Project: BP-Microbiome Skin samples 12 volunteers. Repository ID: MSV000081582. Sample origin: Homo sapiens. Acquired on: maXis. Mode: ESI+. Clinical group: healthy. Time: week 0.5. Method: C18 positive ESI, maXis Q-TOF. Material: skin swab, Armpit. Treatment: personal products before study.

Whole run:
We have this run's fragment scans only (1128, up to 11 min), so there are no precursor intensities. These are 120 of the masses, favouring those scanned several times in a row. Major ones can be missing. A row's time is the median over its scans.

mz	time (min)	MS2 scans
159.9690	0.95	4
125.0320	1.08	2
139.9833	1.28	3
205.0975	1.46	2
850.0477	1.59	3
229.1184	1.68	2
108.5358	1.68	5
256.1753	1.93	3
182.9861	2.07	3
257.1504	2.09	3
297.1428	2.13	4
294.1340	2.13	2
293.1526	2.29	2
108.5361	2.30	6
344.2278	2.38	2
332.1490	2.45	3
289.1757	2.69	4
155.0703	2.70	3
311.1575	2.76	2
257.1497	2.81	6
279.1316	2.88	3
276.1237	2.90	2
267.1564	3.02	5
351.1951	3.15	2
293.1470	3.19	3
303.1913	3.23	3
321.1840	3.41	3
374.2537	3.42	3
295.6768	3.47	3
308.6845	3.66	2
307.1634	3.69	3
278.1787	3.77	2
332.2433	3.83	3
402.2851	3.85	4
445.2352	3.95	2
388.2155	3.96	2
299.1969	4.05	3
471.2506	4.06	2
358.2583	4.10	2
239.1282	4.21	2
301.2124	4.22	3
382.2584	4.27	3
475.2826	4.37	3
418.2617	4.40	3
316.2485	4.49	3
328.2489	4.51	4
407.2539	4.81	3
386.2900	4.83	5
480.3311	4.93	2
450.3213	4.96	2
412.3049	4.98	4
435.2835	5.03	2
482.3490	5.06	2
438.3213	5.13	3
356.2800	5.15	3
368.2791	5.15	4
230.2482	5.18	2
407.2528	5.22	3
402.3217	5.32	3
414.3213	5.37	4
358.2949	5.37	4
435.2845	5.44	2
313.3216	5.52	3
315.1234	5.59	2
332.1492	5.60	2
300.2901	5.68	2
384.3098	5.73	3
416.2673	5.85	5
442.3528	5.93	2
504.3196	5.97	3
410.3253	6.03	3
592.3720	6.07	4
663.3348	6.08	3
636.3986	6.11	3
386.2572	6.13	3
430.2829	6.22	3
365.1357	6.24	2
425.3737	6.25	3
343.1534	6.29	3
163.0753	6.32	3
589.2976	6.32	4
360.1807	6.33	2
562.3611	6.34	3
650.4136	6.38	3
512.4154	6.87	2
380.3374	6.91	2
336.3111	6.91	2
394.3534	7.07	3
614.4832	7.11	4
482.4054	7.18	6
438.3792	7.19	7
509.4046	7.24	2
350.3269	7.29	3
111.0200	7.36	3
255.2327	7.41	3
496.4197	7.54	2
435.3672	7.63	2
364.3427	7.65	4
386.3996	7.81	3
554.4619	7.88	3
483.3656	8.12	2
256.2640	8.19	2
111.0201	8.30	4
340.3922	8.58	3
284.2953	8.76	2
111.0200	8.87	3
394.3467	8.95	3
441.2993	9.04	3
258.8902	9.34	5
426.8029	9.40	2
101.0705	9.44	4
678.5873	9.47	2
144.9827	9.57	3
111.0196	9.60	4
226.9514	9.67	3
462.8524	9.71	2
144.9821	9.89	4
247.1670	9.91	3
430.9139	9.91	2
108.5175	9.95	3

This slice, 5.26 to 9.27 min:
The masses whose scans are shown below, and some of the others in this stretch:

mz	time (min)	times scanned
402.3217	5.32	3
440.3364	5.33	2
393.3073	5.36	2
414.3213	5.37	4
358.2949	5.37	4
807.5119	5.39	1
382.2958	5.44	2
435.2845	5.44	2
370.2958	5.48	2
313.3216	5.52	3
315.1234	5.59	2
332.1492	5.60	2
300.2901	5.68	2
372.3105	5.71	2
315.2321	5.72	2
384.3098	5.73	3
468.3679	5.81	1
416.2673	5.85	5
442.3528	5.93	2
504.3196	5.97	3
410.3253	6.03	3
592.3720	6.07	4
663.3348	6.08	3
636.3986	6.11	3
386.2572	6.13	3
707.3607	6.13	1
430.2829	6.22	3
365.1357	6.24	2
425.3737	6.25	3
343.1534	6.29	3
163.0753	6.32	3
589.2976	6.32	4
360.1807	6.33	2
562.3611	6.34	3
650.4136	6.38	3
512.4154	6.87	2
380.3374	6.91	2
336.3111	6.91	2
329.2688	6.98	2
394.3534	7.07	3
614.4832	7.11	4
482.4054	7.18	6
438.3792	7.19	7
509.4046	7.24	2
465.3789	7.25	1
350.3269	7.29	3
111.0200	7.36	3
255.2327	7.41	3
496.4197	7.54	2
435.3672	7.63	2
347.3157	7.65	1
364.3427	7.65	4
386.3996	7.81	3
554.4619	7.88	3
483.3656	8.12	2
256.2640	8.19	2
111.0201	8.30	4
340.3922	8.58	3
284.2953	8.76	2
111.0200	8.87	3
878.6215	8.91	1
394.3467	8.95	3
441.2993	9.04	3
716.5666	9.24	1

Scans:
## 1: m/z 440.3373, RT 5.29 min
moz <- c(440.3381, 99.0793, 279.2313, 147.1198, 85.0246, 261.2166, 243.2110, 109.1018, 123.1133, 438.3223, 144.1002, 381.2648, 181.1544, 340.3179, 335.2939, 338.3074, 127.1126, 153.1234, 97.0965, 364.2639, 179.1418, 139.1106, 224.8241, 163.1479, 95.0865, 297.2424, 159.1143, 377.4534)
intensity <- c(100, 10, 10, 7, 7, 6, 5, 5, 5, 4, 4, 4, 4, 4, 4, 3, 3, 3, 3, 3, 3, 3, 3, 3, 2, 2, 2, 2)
Assigned product ions: 279.2313 C18H31O2+, 99.0793 C6H11O+. Ion formula probably C25H46NO5+.

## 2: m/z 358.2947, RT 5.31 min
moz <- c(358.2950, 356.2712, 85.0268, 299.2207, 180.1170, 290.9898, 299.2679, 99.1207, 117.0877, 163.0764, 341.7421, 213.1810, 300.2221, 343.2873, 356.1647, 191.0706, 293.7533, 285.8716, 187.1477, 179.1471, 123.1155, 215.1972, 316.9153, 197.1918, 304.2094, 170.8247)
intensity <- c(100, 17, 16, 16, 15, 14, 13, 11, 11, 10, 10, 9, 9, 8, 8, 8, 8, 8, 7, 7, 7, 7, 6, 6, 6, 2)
Ion formula probably C20H40NO4+. A better scan would help confirm this.

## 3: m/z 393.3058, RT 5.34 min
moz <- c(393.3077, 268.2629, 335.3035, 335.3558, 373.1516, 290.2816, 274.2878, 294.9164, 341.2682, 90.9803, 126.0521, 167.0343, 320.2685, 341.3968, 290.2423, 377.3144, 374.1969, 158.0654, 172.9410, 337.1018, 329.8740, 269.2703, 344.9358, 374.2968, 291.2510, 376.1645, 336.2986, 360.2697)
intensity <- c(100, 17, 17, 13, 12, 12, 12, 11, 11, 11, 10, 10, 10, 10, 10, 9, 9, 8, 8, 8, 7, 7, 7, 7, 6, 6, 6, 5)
Ion formula probably C21H42N2NaO3+. This ion alone may not settle the call.

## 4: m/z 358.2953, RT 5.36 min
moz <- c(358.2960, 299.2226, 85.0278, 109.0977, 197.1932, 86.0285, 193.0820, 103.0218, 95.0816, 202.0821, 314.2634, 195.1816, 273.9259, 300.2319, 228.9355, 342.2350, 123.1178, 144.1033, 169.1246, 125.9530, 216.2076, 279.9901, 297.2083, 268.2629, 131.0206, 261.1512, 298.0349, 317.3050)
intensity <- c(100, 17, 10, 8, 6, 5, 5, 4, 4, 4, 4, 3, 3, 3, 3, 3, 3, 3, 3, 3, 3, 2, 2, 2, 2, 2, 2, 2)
Peaks explained: 299.2226 C17H31O4+, 268.2629 C17H34NO+, 123.1178 C9H15+, 85.0278 C4H5O2+. Lipid: CAR 13:0 (C20H39NO4, [M+H]+). The spectrum gives chain length, not branching or attachment site.

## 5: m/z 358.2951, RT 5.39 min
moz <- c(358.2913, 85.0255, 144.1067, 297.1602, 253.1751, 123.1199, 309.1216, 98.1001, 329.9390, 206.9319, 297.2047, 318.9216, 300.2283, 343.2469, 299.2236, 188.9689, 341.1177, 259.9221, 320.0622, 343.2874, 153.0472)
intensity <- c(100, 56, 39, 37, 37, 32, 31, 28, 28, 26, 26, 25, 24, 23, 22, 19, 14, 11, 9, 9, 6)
Ion formula probably C20H40NO4+. A better scan would help confirm this. Some main peaks are unassigned, so the spectrum may be mixed.

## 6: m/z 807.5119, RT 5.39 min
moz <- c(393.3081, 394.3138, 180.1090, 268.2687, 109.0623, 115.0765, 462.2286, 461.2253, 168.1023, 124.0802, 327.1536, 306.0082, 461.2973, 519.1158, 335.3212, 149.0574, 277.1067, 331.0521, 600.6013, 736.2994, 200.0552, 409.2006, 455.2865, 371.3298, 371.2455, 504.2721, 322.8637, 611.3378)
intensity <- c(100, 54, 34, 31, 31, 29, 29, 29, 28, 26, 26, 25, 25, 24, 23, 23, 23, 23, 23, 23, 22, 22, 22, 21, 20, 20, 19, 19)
By mass alone: 115.0765 C6H11O2+.

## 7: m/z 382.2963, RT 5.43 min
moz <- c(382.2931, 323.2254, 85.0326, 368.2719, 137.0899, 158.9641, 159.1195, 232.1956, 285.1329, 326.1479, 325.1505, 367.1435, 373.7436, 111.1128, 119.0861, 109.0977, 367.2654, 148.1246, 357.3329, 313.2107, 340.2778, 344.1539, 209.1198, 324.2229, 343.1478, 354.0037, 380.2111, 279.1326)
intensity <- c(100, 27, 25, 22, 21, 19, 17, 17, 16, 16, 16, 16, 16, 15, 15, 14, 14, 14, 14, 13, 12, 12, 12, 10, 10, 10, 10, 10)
Ion formula probably C22H40NO4+. A better scan would help confirm this. Some main peaks are unassigned, so the spectrum may be mixed.

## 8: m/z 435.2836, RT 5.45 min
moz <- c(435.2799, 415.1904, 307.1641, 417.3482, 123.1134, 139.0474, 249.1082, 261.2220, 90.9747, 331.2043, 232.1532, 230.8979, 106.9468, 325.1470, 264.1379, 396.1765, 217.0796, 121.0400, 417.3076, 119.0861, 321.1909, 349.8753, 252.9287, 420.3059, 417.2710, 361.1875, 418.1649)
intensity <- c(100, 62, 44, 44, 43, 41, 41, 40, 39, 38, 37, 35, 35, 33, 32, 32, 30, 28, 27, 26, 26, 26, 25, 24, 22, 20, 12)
Precursor loses H2O to 417.2710. By mass alone: 119.0861 C9H11+.

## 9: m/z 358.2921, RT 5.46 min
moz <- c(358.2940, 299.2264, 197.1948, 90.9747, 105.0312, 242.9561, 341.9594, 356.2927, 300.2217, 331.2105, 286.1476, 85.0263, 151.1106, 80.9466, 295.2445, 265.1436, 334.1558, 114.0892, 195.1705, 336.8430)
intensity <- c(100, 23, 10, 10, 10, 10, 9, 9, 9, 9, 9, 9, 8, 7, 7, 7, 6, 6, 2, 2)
Ion formula probably C20H40NO4+. A better scan would help confirm this.

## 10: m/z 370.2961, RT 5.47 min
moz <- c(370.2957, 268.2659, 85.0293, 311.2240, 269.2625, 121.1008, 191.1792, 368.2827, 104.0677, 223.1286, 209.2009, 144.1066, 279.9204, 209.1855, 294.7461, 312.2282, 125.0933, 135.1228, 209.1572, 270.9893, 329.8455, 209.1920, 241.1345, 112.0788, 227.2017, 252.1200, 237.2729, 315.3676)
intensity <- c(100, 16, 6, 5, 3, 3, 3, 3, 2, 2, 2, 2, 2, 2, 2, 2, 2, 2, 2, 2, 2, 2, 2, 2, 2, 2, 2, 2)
Peaks explained: 311.2240 C18H31O4+, 121.1008 C9H13+, 85.0293 C4H5O2+. Ion formula probably C21H40NO4+.

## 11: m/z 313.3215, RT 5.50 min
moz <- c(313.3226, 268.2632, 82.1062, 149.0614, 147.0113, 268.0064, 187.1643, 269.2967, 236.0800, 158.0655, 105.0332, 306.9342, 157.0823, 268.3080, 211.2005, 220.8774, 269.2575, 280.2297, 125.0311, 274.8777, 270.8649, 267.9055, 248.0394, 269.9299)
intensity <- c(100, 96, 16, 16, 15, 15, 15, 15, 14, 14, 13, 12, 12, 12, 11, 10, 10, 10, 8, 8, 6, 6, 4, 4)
Ion formula probably C19H41N2O+. A better scan would help confirm this.

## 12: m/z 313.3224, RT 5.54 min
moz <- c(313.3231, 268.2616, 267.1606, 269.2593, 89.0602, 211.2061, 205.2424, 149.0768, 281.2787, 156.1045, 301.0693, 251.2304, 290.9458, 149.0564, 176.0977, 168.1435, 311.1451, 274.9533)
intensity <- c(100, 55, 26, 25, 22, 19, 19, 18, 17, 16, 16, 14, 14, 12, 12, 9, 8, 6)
Ion formula probably C19H41N2O+. A better scan would help confirm this.

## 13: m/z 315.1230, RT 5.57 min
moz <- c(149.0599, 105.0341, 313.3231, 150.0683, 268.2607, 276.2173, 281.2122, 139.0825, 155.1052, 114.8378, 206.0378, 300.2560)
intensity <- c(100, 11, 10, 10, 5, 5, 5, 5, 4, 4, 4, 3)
[M+H]+ of C18H18O5, probably Diethylene glycol dibenzoate, O=C(OCCOCCOC(=O)c1ccccc1)c1ccccc1. A better scan would help confirm this.
Candidates for C18H18O5 [M+H]+, with the chance of each: Diethylene glycol dibenzoate, O=C(OCCOCCOC(=O)c1ccccc1)c1ccccc1 (87%) | not listed (13%)

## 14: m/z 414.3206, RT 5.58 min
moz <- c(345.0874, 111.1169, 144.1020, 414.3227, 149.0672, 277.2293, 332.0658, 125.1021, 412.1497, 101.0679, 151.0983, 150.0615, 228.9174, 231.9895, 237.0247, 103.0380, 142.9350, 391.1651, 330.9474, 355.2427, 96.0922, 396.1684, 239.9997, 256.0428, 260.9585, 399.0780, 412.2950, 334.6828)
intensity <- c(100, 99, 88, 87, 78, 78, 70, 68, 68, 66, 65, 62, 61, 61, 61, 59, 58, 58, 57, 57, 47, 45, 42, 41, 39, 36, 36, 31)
By mass alone: 111.1169 C8H15+, 103.0380 C4H7O3+.

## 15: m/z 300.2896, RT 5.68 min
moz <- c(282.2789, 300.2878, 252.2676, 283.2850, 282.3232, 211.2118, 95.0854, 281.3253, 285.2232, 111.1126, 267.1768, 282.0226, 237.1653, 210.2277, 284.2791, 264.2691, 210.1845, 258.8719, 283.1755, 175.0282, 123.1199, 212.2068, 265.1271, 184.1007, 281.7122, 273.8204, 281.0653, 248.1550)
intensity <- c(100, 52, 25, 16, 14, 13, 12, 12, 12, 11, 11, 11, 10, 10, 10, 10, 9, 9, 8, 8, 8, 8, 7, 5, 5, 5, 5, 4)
Ion C18H38NO2+, likely [M+H]+ of C18H37NO2; structure open.

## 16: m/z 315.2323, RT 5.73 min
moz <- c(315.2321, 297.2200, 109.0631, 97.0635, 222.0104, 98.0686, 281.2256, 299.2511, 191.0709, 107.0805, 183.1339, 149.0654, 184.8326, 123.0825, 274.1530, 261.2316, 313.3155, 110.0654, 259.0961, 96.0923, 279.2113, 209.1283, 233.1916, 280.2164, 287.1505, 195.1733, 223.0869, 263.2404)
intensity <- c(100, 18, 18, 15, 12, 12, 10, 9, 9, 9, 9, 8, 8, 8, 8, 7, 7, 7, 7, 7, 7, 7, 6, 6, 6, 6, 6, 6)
Ion formula C21H31O2+; adduct and structure open.

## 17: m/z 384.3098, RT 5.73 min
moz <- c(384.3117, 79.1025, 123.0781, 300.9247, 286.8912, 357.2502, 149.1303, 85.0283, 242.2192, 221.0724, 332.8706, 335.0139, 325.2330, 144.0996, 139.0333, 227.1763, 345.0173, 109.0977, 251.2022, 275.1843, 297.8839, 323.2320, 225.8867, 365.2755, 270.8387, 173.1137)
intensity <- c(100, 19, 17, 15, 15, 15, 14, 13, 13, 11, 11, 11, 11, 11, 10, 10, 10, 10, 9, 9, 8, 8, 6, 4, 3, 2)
Ion formula C22H42NO4+; adduct and structure open. A better scan would help confirm this. Some main peaks are unassigned, so the spectrum may be mixed.

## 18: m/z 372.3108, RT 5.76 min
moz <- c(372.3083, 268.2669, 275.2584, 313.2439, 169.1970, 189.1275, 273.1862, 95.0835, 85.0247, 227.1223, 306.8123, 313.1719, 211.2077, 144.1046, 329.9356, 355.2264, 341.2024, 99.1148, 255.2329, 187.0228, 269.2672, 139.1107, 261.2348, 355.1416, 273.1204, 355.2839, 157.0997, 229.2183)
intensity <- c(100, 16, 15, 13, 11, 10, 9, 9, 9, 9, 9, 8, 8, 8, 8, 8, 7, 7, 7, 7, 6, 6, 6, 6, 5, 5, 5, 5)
Assigned product ions: 275.2584 C16H35O3+, 255.2329 C16H31O2+, 189.1275 C13H17O+, 139.1107 C9H15O+. Ion formula probably C21H42NO4+.

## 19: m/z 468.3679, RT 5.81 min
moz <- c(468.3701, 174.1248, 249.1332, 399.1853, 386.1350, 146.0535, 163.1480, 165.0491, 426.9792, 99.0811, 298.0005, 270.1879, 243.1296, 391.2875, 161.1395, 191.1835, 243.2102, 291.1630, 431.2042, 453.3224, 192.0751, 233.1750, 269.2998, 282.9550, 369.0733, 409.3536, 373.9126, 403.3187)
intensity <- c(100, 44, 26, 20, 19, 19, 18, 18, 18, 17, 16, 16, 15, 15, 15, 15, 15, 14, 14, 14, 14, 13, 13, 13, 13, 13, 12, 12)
By mass alone: 163.1480 C12H19+, 161.1395 C6H17N4O+.

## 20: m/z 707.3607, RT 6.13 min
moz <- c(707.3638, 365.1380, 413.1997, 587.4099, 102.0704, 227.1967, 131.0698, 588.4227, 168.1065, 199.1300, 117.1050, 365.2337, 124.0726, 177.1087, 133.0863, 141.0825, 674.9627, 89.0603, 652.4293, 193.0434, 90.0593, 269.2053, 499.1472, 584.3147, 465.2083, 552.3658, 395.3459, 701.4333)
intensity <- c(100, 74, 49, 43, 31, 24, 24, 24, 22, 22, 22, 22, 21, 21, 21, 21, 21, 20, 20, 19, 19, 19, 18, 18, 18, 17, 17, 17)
By mass alone: 89.0603 C4H9O2+. Possible markers: 89.0603 (polyethylene glycol unit).

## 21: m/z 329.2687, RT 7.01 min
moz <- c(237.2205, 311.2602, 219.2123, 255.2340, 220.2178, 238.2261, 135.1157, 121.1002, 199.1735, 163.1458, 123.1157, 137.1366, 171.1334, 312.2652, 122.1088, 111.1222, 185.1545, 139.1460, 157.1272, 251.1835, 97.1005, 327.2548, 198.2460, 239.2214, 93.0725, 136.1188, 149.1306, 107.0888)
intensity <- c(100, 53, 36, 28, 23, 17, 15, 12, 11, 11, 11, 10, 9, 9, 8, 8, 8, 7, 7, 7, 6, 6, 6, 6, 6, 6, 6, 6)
Assigned ions: 311.2602 C19H35O3+, 237.2205 C16H29O+. Ion formula C19H37O4+; adduct and structure open.

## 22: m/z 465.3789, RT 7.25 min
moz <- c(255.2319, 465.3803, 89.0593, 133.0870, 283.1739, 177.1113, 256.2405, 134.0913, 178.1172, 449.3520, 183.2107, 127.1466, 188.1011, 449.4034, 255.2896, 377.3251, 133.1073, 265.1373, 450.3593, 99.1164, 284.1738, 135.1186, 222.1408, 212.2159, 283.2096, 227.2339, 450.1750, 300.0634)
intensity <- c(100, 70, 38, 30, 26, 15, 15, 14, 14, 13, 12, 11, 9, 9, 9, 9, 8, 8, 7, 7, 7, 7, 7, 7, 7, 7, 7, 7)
Peaks explained: 283.1739 C12H27O7+, 255.2319 C16H31O2+. Ion C25H53O7+, likely [M+H]+ of C25H52O7; structure open.
Candidates for C25H52O7 [M+H]+, with the chance of each: CCCCCCCCCCCCCOCCOCCOCCOCCOCCOCCO (26%) | CC(C)CCCCCCCCCCOCCOCCOCCOCCOCCOCCO (4%) | not listed (70%)

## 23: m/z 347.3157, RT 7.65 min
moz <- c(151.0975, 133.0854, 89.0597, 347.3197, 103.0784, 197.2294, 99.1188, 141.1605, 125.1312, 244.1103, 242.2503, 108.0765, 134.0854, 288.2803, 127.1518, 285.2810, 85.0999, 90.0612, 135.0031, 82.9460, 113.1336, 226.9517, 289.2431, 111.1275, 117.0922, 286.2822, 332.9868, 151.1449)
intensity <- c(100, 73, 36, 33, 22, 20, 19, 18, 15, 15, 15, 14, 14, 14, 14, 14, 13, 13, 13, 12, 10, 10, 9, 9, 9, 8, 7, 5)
Ion C20H43O4+, likely [M+H]+ of C20H42O4; structure open.
Candidates for C20H42O4 [M+H]+, with the chance of each: 2-[2-(2-tetradecoxyethoxy)ethoxy]ethanol, CCCCCCCCCCCCCCOCCOCCOCCO (45%) | 1-[2-[2-(2-hexoxyethoxy)ethoxy]ethoxy]octane, CCCCCCCCOCCOCCOCCOCCCCCC (3%) | 2-[2-(2-tetradecan-2-yloxyethoxy)ethoxy]ethanol, CCCCCCCCCCCCC(C)OCCOCCOCCO (3%) | not listed (49%)

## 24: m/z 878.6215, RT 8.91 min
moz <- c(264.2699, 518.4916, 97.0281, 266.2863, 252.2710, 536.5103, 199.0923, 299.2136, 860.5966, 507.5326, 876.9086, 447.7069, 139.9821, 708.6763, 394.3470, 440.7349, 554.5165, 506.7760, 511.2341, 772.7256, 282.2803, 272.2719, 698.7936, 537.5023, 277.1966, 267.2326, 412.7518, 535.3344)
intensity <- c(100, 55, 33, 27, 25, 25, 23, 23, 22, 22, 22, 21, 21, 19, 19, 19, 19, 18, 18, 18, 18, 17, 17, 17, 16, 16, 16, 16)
Precursor loses C12H20O10 to 554.5165.

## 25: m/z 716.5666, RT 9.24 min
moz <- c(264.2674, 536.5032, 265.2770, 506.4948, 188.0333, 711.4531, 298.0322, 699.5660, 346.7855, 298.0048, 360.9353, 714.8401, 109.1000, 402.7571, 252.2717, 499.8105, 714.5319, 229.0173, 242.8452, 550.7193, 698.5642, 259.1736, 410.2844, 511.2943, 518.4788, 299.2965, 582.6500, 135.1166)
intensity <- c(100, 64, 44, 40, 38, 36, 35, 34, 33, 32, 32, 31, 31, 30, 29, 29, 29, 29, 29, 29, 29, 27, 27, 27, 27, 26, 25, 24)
Ion formula probably C40H78NO9+.

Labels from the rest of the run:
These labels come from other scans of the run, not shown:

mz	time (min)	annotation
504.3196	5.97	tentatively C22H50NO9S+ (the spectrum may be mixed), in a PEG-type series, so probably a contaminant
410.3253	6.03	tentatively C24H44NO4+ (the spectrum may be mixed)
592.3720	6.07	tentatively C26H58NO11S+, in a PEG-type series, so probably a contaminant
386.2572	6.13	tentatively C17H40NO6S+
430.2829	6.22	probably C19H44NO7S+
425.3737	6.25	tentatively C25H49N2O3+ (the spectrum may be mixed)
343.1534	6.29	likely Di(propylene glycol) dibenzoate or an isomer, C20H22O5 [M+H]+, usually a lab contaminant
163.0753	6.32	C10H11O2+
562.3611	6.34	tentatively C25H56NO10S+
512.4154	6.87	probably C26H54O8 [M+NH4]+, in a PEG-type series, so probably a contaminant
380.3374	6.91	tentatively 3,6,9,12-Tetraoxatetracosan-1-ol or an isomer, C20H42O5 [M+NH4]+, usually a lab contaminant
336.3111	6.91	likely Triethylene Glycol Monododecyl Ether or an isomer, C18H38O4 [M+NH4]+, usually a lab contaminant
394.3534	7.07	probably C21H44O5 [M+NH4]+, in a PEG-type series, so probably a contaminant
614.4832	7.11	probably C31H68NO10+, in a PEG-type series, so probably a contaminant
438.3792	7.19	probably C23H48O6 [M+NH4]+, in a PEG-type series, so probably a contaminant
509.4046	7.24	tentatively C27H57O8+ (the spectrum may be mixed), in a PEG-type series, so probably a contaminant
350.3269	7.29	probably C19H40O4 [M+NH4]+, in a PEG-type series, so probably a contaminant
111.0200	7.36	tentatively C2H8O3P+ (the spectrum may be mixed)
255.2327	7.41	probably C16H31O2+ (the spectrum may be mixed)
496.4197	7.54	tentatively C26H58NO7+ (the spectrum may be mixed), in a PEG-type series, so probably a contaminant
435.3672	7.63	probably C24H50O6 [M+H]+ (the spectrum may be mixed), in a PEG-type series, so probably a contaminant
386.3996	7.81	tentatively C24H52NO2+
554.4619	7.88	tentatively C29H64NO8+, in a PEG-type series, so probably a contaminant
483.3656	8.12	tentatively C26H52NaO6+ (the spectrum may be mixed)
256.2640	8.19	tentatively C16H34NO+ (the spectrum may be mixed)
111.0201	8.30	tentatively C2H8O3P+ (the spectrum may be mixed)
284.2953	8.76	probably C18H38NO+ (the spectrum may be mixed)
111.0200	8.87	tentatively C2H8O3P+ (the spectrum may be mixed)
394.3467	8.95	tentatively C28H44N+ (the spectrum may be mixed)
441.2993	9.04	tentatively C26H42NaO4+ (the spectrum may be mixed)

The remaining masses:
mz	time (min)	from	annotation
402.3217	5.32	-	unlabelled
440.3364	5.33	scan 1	tentatively C25H46NO5+
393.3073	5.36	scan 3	tentatively C21H42N2NaO3+
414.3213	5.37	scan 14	unlabelled
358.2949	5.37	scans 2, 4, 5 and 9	CAR 13:0, C20H39NO4 [M+H]+
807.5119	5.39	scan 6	unlabelled
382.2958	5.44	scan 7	tentatively C22H40NO4+ (the spectrum may be mixed)
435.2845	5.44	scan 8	unlabelled
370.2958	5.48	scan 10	tentatively C21H40NO4+
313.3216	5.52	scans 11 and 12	tentatively C19H41N2O+
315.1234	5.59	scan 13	likely Diethylene glycol dibenzoate, C18H18O5 [M+H]+, usually a lab contaminant
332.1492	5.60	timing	probably [M+NH4]+ of the molecule that gives 315.1234 (likely Diethylene glycol dibenzoate), usually a lab contaminant
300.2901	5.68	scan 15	probably C18H37NO2 [M+H]+
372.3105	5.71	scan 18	tentatively C21H42NO4+
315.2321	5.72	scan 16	probably C21H31O2+
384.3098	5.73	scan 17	probably C22H42NO4+ (the spectrum may be mixed)
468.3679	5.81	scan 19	unlabelled
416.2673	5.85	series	likely a PEG-type polymer or detergent, in a series with steps of C2H4O
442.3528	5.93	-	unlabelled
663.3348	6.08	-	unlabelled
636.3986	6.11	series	likely a PEG-type polymer or detergent, in a series with steps of C2H4O
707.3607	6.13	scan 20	unlabelled
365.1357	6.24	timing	probably [M+Na]+ of the molecule that gives 343.1534 (likely Di(propylene glycol) dibenzoate or an isomer), usually a lab contaminant
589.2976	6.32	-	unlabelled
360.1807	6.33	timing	probably [M+NH4]+ of the molecule that gives 343.1534 (likely Di(propylene glycol) dibenzoate or an isomer), usually a lab contaminant
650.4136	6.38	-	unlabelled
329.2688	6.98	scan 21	C19H37O4+
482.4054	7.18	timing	probably [M+NH4]+ of the molecule that gives 465.3789 (C25H52O7), in a PEG-type series, so probably a contaminant
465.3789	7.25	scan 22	probably C25H52O7 [M+H]+, in a PEG-type series, so probably a contaminant
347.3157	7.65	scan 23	probably C20H42O4 [M+H]+, in a PEG-type series, so probably a contaminant
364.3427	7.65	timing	probably [M+NH4]+ of the molecule that gives 347.3157 (C20H42O4), in a PEG-type series, so probably a contaminant
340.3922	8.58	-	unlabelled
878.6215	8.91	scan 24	unlabelled
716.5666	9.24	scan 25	tentatively C40H78NO9+

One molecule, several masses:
- At 5.59 min, 2 masses probably come from one molecule, likely Diethylene glycol dibenzoate (C18H18O5), usually a lab contaminant: 315.1234 [M+H]+ and 332.1492 [M+NH4]+.
- At 6.29 min, 3 masses probably come from one molecule, likely Di(propylene glycol) dibenzoate or an isomer (C20H22O5), usually a lab contaminant: 343.1534 [M+H]+, 365.1357 [M+Na]+ and 360.1807 [M+NH4]+.
- At 7.25 min, 2 masses probably come from one molecule, C25H52O7, in a PEG-type series, so probably a contaminant: 465.3789 [M+H]+ and 482.4054 [M+NH4]+.
- At 7.65 min, 2 masses probably come from one molecule, C20H42O4, in a PEG-type series, so probably a contaminant: 347.3157 [M+H]+ and 364.3427 [M+NH4]+.